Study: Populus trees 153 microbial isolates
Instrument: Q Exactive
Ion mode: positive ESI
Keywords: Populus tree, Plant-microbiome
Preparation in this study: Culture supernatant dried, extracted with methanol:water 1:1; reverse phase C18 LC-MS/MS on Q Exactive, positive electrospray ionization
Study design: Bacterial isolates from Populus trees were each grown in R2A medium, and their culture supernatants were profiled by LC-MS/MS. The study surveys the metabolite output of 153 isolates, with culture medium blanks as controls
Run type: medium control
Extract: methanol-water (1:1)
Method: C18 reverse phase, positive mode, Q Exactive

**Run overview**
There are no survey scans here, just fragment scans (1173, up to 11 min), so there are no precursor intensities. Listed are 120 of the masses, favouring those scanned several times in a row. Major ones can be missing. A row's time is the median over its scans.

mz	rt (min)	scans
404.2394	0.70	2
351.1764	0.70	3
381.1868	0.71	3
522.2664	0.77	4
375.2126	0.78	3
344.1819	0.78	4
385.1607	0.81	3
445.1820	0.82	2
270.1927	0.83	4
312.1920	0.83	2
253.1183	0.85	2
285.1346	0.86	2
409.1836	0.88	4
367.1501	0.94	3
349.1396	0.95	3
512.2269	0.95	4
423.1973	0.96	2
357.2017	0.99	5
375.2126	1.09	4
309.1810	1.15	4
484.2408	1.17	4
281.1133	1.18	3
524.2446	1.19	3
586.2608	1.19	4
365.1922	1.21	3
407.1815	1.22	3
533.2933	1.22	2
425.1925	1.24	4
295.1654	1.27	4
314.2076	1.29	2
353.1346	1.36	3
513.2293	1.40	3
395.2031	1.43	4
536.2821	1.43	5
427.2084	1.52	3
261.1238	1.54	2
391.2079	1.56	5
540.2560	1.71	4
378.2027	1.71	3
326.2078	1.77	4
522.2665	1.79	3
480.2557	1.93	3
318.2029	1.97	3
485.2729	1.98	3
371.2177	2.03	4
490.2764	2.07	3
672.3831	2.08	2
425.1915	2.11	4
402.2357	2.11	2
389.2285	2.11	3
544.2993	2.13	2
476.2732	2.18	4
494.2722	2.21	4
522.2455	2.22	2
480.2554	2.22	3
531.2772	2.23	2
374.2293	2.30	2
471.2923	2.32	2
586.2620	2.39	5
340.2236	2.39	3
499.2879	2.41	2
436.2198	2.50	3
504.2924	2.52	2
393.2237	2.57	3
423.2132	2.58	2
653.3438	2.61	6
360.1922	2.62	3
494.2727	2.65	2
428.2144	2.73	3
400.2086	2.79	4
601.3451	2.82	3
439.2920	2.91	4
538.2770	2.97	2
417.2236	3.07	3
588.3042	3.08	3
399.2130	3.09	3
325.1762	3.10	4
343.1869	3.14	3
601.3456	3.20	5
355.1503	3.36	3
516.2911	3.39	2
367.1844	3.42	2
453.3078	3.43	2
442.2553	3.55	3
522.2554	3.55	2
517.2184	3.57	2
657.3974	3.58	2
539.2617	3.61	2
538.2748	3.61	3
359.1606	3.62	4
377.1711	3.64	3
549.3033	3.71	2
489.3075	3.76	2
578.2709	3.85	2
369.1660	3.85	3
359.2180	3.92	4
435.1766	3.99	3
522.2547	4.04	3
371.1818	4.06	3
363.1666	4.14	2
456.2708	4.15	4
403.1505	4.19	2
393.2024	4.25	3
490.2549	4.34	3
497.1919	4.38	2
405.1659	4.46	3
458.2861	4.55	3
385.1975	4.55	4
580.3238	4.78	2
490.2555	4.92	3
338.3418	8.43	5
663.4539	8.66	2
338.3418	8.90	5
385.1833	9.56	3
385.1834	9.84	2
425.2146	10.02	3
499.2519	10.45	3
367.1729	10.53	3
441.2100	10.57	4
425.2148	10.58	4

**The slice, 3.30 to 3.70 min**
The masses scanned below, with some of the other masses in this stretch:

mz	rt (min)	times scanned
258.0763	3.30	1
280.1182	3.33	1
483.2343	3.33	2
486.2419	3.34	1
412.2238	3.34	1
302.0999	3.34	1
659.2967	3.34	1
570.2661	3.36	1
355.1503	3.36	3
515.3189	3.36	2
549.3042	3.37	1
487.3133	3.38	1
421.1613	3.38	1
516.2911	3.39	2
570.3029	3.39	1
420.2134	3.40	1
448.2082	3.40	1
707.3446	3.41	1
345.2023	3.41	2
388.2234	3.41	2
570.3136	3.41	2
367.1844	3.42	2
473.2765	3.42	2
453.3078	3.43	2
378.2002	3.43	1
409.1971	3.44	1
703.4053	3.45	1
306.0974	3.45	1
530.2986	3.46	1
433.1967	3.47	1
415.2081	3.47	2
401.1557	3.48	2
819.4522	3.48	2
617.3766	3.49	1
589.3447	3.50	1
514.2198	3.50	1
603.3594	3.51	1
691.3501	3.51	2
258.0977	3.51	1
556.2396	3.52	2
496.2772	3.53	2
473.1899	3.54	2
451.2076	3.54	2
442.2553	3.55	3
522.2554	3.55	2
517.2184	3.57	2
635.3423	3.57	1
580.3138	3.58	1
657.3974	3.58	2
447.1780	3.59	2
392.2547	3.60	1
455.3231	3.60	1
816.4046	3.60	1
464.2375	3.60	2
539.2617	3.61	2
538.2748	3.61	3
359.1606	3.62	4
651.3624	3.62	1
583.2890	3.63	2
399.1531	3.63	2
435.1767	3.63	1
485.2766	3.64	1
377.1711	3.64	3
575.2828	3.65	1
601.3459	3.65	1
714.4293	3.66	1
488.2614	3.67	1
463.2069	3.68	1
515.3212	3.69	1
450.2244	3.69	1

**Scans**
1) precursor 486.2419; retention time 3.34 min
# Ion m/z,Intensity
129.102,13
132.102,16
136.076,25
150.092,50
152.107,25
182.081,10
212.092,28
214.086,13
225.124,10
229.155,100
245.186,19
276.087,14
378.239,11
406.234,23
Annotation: Small ions: 152.107 C9H14NO+, 150.092 C9H12NO+, 132.102 C6H14NO2+.

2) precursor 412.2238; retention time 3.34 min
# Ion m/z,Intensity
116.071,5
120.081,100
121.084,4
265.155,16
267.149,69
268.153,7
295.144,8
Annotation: Likely Phe-Phe-Val, CC(C)C(NC(=O)C(Cc1ccccc1)NC(=O)C(N)Cc1ccccc1)C(=O)O or a close isomer (C23H29N3O4, [M+H]+). (p = 0.72). Class: Carboxylic acids and derivatives.
Assigned peaks: m/z 295.144 C18H19N2O2+ | m/z 267.149 C17H19N2O+ | m/z 265.155 C14H21N2O3+ | m/z 116.071 C5H10NO2+

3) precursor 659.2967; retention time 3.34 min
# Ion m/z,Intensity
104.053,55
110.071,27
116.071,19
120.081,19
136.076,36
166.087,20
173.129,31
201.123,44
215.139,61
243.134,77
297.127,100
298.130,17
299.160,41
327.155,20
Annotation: Likely formula C29H46N4O11S ([M+H]+, ion C29H47N4O11S+). (p = 0.74).
Assigned peaks: m/z 327.155 C15H23N2O6+ | m/z 299.160 C14H23N2O5+ | m/z 243.134 C11H19N2O4+ | m/z 215.139 C10H19N2O3+ | m/z 201.123 C9H17N2O3+ | m/z 173.129 C8H17N2O2+ | m/z 166.087 C9H12NO2+ | m/z 116.071 C5H10NO2+ | m/z 110.071 C5H8N3+ | m/z 104.053 C4H10NS+

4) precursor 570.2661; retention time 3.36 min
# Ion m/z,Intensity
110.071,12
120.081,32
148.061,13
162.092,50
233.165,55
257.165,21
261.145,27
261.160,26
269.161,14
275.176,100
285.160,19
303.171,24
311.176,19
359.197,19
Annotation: Small ions: 148.061 C5H10NO4+, 110.071 C5H8N3+. Candidate ion formulas, none certain: C26H40N3O11+ 0.33.

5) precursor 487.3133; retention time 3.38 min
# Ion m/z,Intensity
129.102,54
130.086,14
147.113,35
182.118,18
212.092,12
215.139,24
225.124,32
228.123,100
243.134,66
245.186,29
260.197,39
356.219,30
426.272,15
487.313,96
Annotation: Likely formula C23H42N4O7 ([M+H]+, ion C23H43N4O7+). (p = 0.90).
Assigned peaks: m/z 487.313 precursor | m/z 426.272 C22H38N2O6+• | m/z 356.219 C17H30N3O5+ | m/z 260.197 C12H26N3O3+ | m/z 245.186 C12H25N2O3+ | m/z 243.134 C11H19N2O4+ | m/z 228.123 C11H18NO4+ | m/z 225.124 C11H17N2O3+ | m/z 215.139 C10H19N2O3+ | m/z 212.092 C10H14NO4+ | m/z 182.118 C10H16NO2+ | m/z 147.113 C6H15N2O2+ | m/z 130.086 C6H12NO2+

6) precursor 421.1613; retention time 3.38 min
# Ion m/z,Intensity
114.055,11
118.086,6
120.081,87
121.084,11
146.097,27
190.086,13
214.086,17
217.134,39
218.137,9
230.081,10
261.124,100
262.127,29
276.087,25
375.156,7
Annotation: Likely formula C20H24N2O8 ([M+H]+, ion C20H25N2O8+). (p = 0.82).
Assigned peaks: m/z 375.156 C19H23N2O6+ (CH2O2 lost) | m/z 276.087 C14H14NO5+ | m/z 261.124 C14H17N2O3+ | m/z 230.081 C13H12NO3+ | m/z 217.134 C13H17N2O+ | m/z 214.086 C13H12NO2+ | m/z 190.086 C11H12NO2+ | m/z 146.097 C10H12N+ | m/z 118.086 C5H12NO2+ | m/z 114.055 C5H8NO2+

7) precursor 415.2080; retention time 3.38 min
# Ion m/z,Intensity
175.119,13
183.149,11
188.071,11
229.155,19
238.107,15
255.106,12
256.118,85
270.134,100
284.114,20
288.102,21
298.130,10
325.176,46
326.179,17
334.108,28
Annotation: Likely formula C19H30N2O8 ([M+H]+, ion C19H31N2O8+). (p = 0.88).
Assigned peaks: m/z 325.176 C16H25N2O5+ (C3H6O3 lost) | m/z 284.114 C13H18NO6+ | m/z 270.134 C13H20NO5+ | m/z 256.118 C12H18NO5+ | m/z 238.107 C12H16NO4+ | m/z 229.155 C11H21N2O3+ | m/z 188.071 C11H10NO2+ | m/z 183.149 C10H19N2O+

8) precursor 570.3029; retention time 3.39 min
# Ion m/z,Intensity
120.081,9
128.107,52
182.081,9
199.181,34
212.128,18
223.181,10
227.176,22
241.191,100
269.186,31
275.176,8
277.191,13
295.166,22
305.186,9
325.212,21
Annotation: Small ions: 128.107 C7H14NO+. Candidate ion formulas, none certain: C27H44N3O10+ 0.18.

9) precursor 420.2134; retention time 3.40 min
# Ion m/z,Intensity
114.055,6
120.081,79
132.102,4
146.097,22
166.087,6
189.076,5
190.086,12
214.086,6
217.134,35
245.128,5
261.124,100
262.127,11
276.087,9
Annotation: Likely formula C21H29N3O6 ([M+H]+, ion C21H30N3O6+). (p = 0.88).
Assigned peaks: m/z 276.087 C14H14NO5+ | m/z 261.124 C14H17N2O3+ | m/z 245.128 C14H17N2O2+ | m/z 217.134 C13H17N2O+ | m/z 214.086 C13H12NO2+ | m/z 190.086 C11H12NO2+ | m/z 189.076 C8H13O5+ | m/z 166.087 C9H12NO2+ | m/z 146.097 C10H12N+ | m/z 132.102 C6H14NO2+ | m/z 114.055 C5H8NO2+

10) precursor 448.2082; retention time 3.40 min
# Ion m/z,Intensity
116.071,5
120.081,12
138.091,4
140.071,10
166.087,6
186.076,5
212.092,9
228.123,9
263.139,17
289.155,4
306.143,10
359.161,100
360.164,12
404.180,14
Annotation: Likely formula C22H29N3O7 ([M+H]+, ion C22H30N3O7+). (p = 0.80).
Assigned peaks: m/z 359.161 C19H23N2O5+ (C3H7NO2 lost) | m/z 289.155 C16H21N2O3+ | m/z 263.139 C14H19N2O3+ | m/z 228.123 C11H18NO4+ | m/z 212.092 C10H14NO4+ | m/z 186.076 C8H12NO4+ | m/z 166.087 C9H12NO2+ | m/z 140.071 C7H10NO2+ | m/z 138.091 C8H12NO+ | m/z 116.071 C5H10NO2+

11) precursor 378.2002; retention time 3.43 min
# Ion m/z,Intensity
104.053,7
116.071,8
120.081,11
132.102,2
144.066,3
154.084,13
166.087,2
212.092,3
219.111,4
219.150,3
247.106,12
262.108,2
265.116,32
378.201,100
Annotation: Likely formula C17H29N3O5 ([M+Na]+, ion C17H29N3NaO5+). (p = 0.90).
Assigned peaks: m/z 378.201 precursor | m/z 265.116 C11H18N2NaO4+ | m/z 262.108 C14H16NO4+ | m/z 247.106 C11H16N2NaO3+ | m/z 219.150 C13H19N2O+ | m/z 219.111 C10H16N2NaO2+ | m/z 212.092 C10H14NO4+ | m/z 166.087 C9H12NO2+ | m/z 154.084 C6H13NNaO2+ | m/z 144.066 C6H10NO3+ | m/z 132.102 C6H14NO2+ | m/z 116.071 C5H10NO2+
Chance of each structure for C17H29N3O5 [M+Na]+: 5% CC(C)CC(NC(=O)C(CC(C)C)NC(=O)C1CCC(=O)N1)C(=O)O (in silico) | 4% CCC(C)C(NC(=O)C1CCC(=O)N1)C(=O)NC(CC(C)C)C(=O)O (in silico) | 3% CCC(C)C(NC(=O)C(NC(=O)C1CCC(=O)N1)C(C)CC)C(=O)O (in silico) | 3% CCC(C)C(NC(=O)C(CC(C)C)NC(=O)C1CCC(=O)N1)C(=O)O (in silico) | 85% none of these

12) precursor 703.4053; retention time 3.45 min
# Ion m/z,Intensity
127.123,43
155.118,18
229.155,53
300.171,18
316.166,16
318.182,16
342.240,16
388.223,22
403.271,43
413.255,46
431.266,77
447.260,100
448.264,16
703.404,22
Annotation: Small ions: 155.118 C8H15N2O+, 127.123 C7H15N2+.

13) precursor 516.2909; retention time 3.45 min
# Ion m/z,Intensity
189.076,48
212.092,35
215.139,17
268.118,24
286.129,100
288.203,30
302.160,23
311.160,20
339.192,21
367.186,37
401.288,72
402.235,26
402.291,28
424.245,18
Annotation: Likely formula C24H41N3O9 ([M+H]+, ion C24H42N3O9+). (p = 0.88).
Assigned peaks: m/z 424.245 C21H34N3O6+ (C3H8O3 lost) | m/z 402.235 C19H34N2O7+• | m/z 367.186 C18H27N2O6+ | m/z 339.192 C17H27N2O5+ | m/z 311.160 C15H23N2O5+ | m/z 302.160 C14H24NO6+ | m/z 286.129 C13H20NO6+ | m/z 268.118 C13H18NO5+ | m/z 215.139 C10H19N2O3+ | m/z 212.092 C10H14NO4+ | m/z 189.076 C8H13O5+

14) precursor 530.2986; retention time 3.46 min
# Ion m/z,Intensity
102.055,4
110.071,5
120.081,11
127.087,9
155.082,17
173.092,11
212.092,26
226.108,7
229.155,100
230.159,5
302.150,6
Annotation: Tentatively CCC(C)C(NC(=O)C1CCCN1C(=O)C(Cc1ccccc1)NC(=O)C1CCCN1C(=O)CN)C(=O)O or a related isomer (C27H39N5O6, [M+H]+). (p = 0.51).
Assigned peaks: m/z 302.150 C16H20N3O3+ | m/z 229.155 C11H21N2O3+ | m/z 226.108 C11H16NO4+ | m/z 212.092 C10H14NO4+ | m/z 173.092 C7H13N2O3+ | m/z 155.082 C7H11N2O2+ | m/z 127.087 C6H11N2O+ | m/z 110.071 C5H8N3+ | m/z 102.055 C4H8NO2+

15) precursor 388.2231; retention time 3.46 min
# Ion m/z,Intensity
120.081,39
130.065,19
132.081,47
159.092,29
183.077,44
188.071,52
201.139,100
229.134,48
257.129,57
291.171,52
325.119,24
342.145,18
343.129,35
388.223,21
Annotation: Likely formula C21H29N3O4 ([M+H]+, ion C21H30N3O4+). A better scan would help confirm this. (p = 0.71).
Assigned peaks: m/z 388.223 precursor | m/z 291.171 C16H23N2O3+ (C5H7NO lost) | m/z 257.129 C15H17N2O2+ | m/z 229.134 C14H17N2O+ | m/z 201.139 C13H17N2+ | m/z 188.071 C11H10NO2+ | m/z 183.077 C8H11N2O3+ | m/z 159.092 C10H11N2+ | m/z 132.081 C9H10N+ | m/z 130.065 C9H8N+

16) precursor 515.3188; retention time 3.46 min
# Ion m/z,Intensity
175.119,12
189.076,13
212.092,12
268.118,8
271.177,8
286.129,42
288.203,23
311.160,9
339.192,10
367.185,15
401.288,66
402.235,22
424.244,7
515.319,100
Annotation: Likely formula C23H42N6O7 ([M+H]+, ion C23H43N6O7+). (p = 0.87).
Assigned peaks: m/z 515.319 precursor | m/z 424.244 C21H34N3O6+ (C2H9N3O lost) | m/z 402.235 C17H32N5O6+ | m/z 401.288 C18H37N6O4+ | m/z 339.192 C17H27N2O5+ | m/z 311.160 C15H23N2O5+ | m/z 288.203 C12H26N5O3+ | m/z 286.129 C13H20NO6+ | m/z 271.177 C12H23N4O3+ | m/z 268.118 C13H18NO5+ | m/z 212.092 C10H14NO4+ | m/z 189.076 C8H13O5+ | m/z 175.119 C6H15N4O2+

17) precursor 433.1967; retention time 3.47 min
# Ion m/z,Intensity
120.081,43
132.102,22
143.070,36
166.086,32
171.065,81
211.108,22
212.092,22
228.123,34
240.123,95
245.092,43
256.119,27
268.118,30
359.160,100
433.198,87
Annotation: Likely formula C22H28N2O7 ([M+H]+, ion C22H29N2O7+). (p = 0.73).
Assigned peaks: m/z 433.198 precursor | m/z 359.160 C19H23N2O5+ (C3H6O2 lost) | m/z 268.118 C13H18NO5+ | m/z 256.119 C12H18NO5+ | m/z 245.092 C13H13N2O3+ | m/z 240.123 C12H18NO4+ | m/z 228.123 C11H18NO4+ | m/z 212.092 C10H14NO4+ | m/z 211.108 C10H15N2O3+ | m/z 171.065 C8H11O4+ | m/z 166.086 C9H12NO2+ | m/z 143.070 C7H11O3+ | m/z 132.102 C6H14NO2+

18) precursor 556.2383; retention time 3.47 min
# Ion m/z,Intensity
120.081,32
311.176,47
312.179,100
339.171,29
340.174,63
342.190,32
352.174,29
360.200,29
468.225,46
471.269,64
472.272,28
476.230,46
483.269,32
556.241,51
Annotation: Not annotated.

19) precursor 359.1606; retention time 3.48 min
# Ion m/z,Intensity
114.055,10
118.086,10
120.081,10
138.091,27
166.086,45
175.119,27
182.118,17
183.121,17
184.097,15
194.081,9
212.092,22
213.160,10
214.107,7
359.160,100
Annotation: Likely formula C19H22N2O5 ([M+H]+, ion C19H23N2O5+). (p = 0.74).
Assigned peaks: m/z 359.160 precursor | m/z 214.107 C10H16NO4+ | m/z 212.092 C10H14NO4+ | m/z 194.081 C10H12NO3+ | m/z 184.097 C9H14NO3+ | m/z 182.118 C10H16NO2+ | m/z 166.086 C9H12NO2+ | m/z 138.091 C8H12NO+ | m/z 118.086 C5H12NO2+ | m/z 114.055 C5H8NO2+

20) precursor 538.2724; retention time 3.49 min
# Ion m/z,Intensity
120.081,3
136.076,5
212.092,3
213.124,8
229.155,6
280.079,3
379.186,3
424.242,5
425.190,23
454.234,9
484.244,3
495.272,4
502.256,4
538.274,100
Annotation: Tentative composition C24H41N3NaO9+. This ion alone may not settle the call. (p = 0.74).
Assigned peaks: m/z 538.274 precursor | m/z 425.190 C18H30N2NaO8+ | m/z 424.242 C19H35N3NaO6+ | m/z 379.186 C19H27N2O6+ | m/z 280.079 C11H15NNaO6+ | m/z 229.155 C11H21N2O3+ | m/z 213.124 C10H17N2O3+ | m/z 212.092 C10H14NO4+

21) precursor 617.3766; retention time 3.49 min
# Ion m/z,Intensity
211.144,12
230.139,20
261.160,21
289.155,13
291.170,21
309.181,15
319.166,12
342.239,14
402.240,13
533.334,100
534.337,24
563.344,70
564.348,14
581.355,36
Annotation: Losses from the precursor: 2 H2O to 581.355, 3 H2O to 563.344.

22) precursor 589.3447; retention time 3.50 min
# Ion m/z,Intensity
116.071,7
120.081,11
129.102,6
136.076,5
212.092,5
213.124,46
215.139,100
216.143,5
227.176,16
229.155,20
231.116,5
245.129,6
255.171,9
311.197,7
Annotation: Small ions: 116.071 C5H10NO2+.

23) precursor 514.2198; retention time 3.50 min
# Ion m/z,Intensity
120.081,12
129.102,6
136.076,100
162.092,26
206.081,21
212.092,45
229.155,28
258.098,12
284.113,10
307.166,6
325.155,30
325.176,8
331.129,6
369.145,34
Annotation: Tentative composition C26H32N3O8+. (p = 0.67).
Assigned peaks: m/z 369.145 C20H21N2O5+ | m/z 331.129 C17H19N2O5+ | m/z 325.176 C16H25N2O5+ | m/z 325.155 C19H21N2O3+ | m/z 307.166 C16H23N2O4+ | m/z 284.113 C13H18NO6+ | m/z 258.098 C11H16NO6+ | m/z 229.155 C11H21N2O3+ | m/z 212.092 C10H14NO4+ | m/z 206.081 C11H12NO3+ | m/z 162.092 C10H12NO+

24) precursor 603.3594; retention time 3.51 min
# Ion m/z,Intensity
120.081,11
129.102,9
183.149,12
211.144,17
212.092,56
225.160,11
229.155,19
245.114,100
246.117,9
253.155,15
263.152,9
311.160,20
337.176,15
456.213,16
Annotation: Not annotated.

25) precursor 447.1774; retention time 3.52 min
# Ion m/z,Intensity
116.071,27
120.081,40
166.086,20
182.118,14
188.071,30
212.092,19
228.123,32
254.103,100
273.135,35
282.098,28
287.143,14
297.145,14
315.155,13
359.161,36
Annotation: Likely formula C22H26N2O8 ([M+H]+, ion C22H27N2O8+). (p = 0.82).
Assigned peaks: m/z 359.161 C19H23N2O5+ (C3H4O3 lost) | m/z 315.155 C14H23N2O6+ | m/z 297.145 C14H21N2O5+ | m/z 287.143 C21H19O+ | m/z 282.098 C13H16NO6+ | m/z 254.103 C12H16NO5+ | m/z 228.123 C11H18NO4+ | m/z 212.092 C10H14NO4+ | m/z 188.071 C11H10NO2+ | m/z 182.118 C10H16NO2+ | m/z 166.086 C9H12NO2+ | m/z 116.071 C5H10NO2+

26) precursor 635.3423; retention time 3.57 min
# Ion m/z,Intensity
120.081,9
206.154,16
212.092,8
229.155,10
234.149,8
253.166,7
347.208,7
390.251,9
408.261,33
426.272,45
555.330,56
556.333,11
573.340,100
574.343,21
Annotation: Likely formula C30H46N6O9 ([M+H]+, ion C30H47N6O9+). A better scan would help confirm this. (p = 0.73).
Assigned peaks: m/z 573.340 C29H45N6O6+ (CH2O3 lost) | m/z 390.251 C20H32N5O3+ | m/z 253.166 C12H21N4O2+ | m/z 234.149 C14H20NO2+ | m/z 229.155 C11H21N2O3+ | m/z 212.092 C10H14NO4+ | m/z 206.154 C13H20NO+

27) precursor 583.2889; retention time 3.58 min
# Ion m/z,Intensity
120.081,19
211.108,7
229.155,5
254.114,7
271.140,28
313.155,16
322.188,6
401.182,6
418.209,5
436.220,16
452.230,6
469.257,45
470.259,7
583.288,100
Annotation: Likely formula C29H38N6O7 ([M+H]+, ion C29H39N6O7+). (p = 0.90).
Assigned peaks: m/z 583.288 precursor | m/z 469.257 C24H33N6O4+ | m/z 452.230 C24H30N5O4+ | m/z 436.220 C20H30N5O6+ | m/z 418.209 C20H28N5O5+ | m/z 401.182 C20H25N4O5+ | m/z 322.188 C15H24N5O3+ | m/z 313.155 C18H21N2O3+ | m/z 271.140 C11H19N4O4+ | m/z 254.114 C11H16N3O4+ | m/z 229.155 C11H21N2O3+ | m/z 211.108 C10H15N2O3+

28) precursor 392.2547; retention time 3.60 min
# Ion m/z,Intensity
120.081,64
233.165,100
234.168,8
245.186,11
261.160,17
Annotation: Tentatively Phe-Leu-Leu, CC(C)CC(NC(=O)C(CC(C)C)NC(=O)C(N)Cc1ccccc1)C(=O)O or a related isomer (C21H33N3O4, [M+H]+). (p = 0.53). Class: Polypeptides.
Assigned peaks: m/z 261.160 C15H21N2O2+ | m/z 245.186 C12H25N2O3+ | m/z 233.165 C14H21N2O+
Chance of each structure for C21H33N3O4 [M+H]+: 34% Phe-Leu-Leu, CC(C)CC(NC(=O)C(CC(C)C)NC(=O)C(N)Cc1ccccc1)C(=O)O | 14% Phe-Leu-Ile, CCC(C)C(NC(=O)C(CC(C)C)NC(=O)C(N)Cc1ccccc1)C(=O)O | 8% Phe-Ile-Leu, CCC(C)C(NC(=O)C(N)Cc1ccccc1)C(=O)NC(CC(C)C)C(=O)O | 5% Phe-Ile-Ile, CCC(C)C(NC(=O)C(NC(=O)C(N)Cc1ccccc1)C(C)CC)C(=O)O | 39% none of these

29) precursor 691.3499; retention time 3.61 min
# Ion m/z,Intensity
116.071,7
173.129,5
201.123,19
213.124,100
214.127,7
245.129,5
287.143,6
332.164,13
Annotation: Tentative composition C33H51N6O8S+. (p = 0.89). Class: Polypeptides.
Assigned peaks: m/z 245.129 C14H17N2O2+ | m/z 213.124 C10H17N2O3+ | m/z 201.123 C9H17N2O3+ | m/z 173.129 C8H17N2O2+ | m/z 116.071 C5H10NO2+

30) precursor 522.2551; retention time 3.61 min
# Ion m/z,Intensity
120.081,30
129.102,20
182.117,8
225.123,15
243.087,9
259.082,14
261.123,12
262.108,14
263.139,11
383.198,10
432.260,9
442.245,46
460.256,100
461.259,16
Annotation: Tentative composition C24H36N5O8+. This spectrum alone may not be enough to confirm it. (p = 0.66).
Assigned peaks: m/z 460.256 C23H34N5O5+ (CH2O3 lost) | m/z 432.260 C22H34N5O4+ (C2H2O4 lost) | m/z 383.198 C22H27N2O4+ | m/z 263.139 C14H19N2O3+ | m/z 262.108 C14H16NO4+ | m/z 261.123 C14H17N2O3+ | m/z 259.082 C11H15O7+ | m/z 243.087 C11H15O6+ | m/z 225.123 C11H17N2O3+ | m/z 182.117 C10H16NO2+

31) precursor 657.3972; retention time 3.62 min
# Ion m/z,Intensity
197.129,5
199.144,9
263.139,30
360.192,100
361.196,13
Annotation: Likely CC(C)C(N)C(=O)NC(C(=O)NC(C(=O)N1CCCC1C(=O)N1CCCC1C(=O)NC(Cc1ccccc1)C(=O)O)C(C)C)C(C)C or a close isomer (C34H52N6O7, [M+H]+). (p = 0.72). Class: Polypeptides.
Assigned peaks: m/z 360.192 C19H26N3O4+ | m/z 263.139 C14H19N2O3+ | m/z 199.144 C10H19N2O2+ | m/z 197.129 C10H17N2O2+

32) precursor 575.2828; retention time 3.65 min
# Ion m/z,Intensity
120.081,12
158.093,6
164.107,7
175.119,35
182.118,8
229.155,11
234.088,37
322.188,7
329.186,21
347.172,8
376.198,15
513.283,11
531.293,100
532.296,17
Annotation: Tentative composition C27H39N6O8+. This spectrum alone may not be enough to confirm it. (p = 0.76).
Assigned peaks: m/z 531.293 C26H39N6O6+ (CO2 lost) | m/z 513.283 C26H37N6O5+ (CH2O3 lost) | m/z 347.172 C17H23N4O4+ | m/z 329.186 C19H25N2O3+ | m/z 322.188 C15H24N5O3+ | m/z 234.088 C11H12N3O3+ | m/z 229.155 C11H21N2O3+ | m/z 182.118 C10H16NO2+ | m/z 175.119 C6H15N4O2+ | m/z 164.107 C10H14NO+ | m/z 158.093 C6H12N3O2+
Chance of each structure for C27H38N6O8 [M+H]+: 54% NC(=O)CCC(NC(=O)C1CCCN1C(=O)C1CCCN1C(=O)C(N)Cc1ccccc1)C(=O)NC(CO)C(=O)O | 46% none of these

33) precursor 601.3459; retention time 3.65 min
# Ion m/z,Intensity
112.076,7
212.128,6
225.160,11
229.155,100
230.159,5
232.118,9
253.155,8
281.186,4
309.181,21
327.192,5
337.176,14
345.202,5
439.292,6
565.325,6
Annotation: Small ions: 112.076 C6H10NO+. Candidate ion formulas, none certain: C28H49N4O10+ 0.10.

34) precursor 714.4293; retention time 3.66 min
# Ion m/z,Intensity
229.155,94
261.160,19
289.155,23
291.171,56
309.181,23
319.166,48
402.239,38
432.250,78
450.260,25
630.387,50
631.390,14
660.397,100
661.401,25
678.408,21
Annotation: Losses from the precursor: 2 H2O to 678.408, 3 H2O to 660.397.

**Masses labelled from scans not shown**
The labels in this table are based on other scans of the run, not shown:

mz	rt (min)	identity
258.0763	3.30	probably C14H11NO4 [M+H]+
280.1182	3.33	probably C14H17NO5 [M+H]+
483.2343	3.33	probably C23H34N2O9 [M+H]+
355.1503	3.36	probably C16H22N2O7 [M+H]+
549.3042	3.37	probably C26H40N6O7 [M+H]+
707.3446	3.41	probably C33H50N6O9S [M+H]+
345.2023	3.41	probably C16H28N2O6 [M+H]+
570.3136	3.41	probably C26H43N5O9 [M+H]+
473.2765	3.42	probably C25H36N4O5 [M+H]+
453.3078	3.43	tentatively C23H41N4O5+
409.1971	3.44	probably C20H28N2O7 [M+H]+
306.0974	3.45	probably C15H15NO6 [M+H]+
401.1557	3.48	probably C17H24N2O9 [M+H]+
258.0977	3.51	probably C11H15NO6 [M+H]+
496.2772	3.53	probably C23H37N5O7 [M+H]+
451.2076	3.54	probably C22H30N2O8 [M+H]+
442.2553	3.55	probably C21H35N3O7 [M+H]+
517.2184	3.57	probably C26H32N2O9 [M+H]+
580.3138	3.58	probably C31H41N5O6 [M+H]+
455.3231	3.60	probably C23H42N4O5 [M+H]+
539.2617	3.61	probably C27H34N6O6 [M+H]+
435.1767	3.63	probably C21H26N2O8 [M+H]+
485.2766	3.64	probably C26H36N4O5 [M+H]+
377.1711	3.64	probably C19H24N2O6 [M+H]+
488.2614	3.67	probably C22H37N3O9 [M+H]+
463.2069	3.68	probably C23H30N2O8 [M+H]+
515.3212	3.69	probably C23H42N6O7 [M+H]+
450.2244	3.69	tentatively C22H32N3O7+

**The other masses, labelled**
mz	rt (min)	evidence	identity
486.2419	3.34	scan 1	unlabelled
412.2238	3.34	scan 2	likely Phe-Phe-Val or an isomer, C23H29N3O4 [M+H]+
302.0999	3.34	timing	probably [M+Na]+ of the molecule that gives 280.1182 (C14H17NO5)
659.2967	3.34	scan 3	probably C29H46N4O11S [M+H]+
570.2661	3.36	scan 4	unlabelled
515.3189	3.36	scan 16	probably C23H42N6O7 [M+H]+
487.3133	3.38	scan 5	probably C23H42N4O7 [M+H]+
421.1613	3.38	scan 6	probably C20H24N2O8 [M+H]+
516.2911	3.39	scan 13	probably C24H41N3O9 [M+H]+
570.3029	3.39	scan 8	unlabelled
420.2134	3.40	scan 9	probably C21H29N3O6 [M+H]+
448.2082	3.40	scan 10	probably C22H29N3O7 [M+H]+
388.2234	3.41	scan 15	probably C21H29N3O4 [M+H]+
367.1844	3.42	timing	probably [M+Na]+ of the molecule that gives 345.2023 (C16H28N2O6)
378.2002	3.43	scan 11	probably C17H29N3O5 [M+Na]+
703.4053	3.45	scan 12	unlabelled
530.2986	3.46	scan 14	tentatively CCC(C)C(NC(=O)C1CCCN1C(=O)C(Cc1ccccc1)NC(=O)C1CCCN1C(=O)CN)C(=O)O or an isomer, C27H39N5O6 [M+H]+
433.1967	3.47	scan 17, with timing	probably [M+H-H2O]+ of the molecule that gives 451.2076 (C22H30N2O8)
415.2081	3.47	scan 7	probably C19H30N2O8 [M+H]+
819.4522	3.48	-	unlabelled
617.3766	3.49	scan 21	unlabelled
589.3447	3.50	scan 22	unlabelled
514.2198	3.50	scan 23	tentatively C26H32N3O8+
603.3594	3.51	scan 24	unlabelled
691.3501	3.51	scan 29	tentatively C33H51N6O8S+
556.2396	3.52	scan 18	unlabelled
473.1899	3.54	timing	probably [M+Na]+ of the molecule that gives 451.2076 (C22H30N2O8)
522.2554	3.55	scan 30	tentatively C24H36N5O8+
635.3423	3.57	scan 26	probably C30H46N6O9 [M+H]+
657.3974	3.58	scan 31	likely CC(C)C(N)C(=O)NC(C(=O)NC(C(=O)N1CCCC1C(=O)N1CCCC1C(=O)NC(Cc1ccccc1)C(=O)O)C(C)C)C(C)C or an isomer, C34H52N6O7 [M+H]+
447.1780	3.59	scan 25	probably C22H26N2O8 [M+H]+
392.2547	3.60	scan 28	tentatively Phe-Leu-Leu or an isomer, C21H33N3O4 [M+H]+
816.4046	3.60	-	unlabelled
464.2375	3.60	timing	probably [M+Na]+ of the molecule that gives 442.2553 (C21H35N3O7)
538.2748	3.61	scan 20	tentatively C24H41N3NaO9+
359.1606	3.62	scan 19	probably C19H22N2O5 [M+H]+
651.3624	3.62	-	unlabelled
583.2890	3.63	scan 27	probably C29H38N6O7 [M+H]+
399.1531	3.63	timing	probably [M+Na]+ of the molecule that gives 377.1711 (C19H24N2O6)
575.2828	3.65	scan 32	tentatively C27H39N6O8+
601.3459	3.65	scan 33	unlabelled
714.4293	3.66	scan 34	unlabelled

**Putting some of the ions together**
- At 3.33 min, 2 masses probably come from one molecule, C14H17NO5: 280.1182 [M+H]+ and 302.0999 [M+Na]+.
- At 3.41 min, 2 masses probably come from one molecule, C16H28N2O6: 345.2023 [M+H]+ and 367.1844 [M+Na]+.
- At 3.54 min, 3 masses probably come from one molecule, C22H30N2O8: 451.2076 [M+H]+, 473.1899 [M+Na]+ and 433.1967 [M+H-H2O]+.
- At 3.55 min, 2 masses probably come from one molecule, C21H35N3O7: 442.2553 [M+H]+ and 464.2375 [M+Na]+.
- At 3.64 min, 2 masses probably come from one molecule, C19H24N2O6: 377.1711 [M+H]+ and 399.1531 [M+Na]+.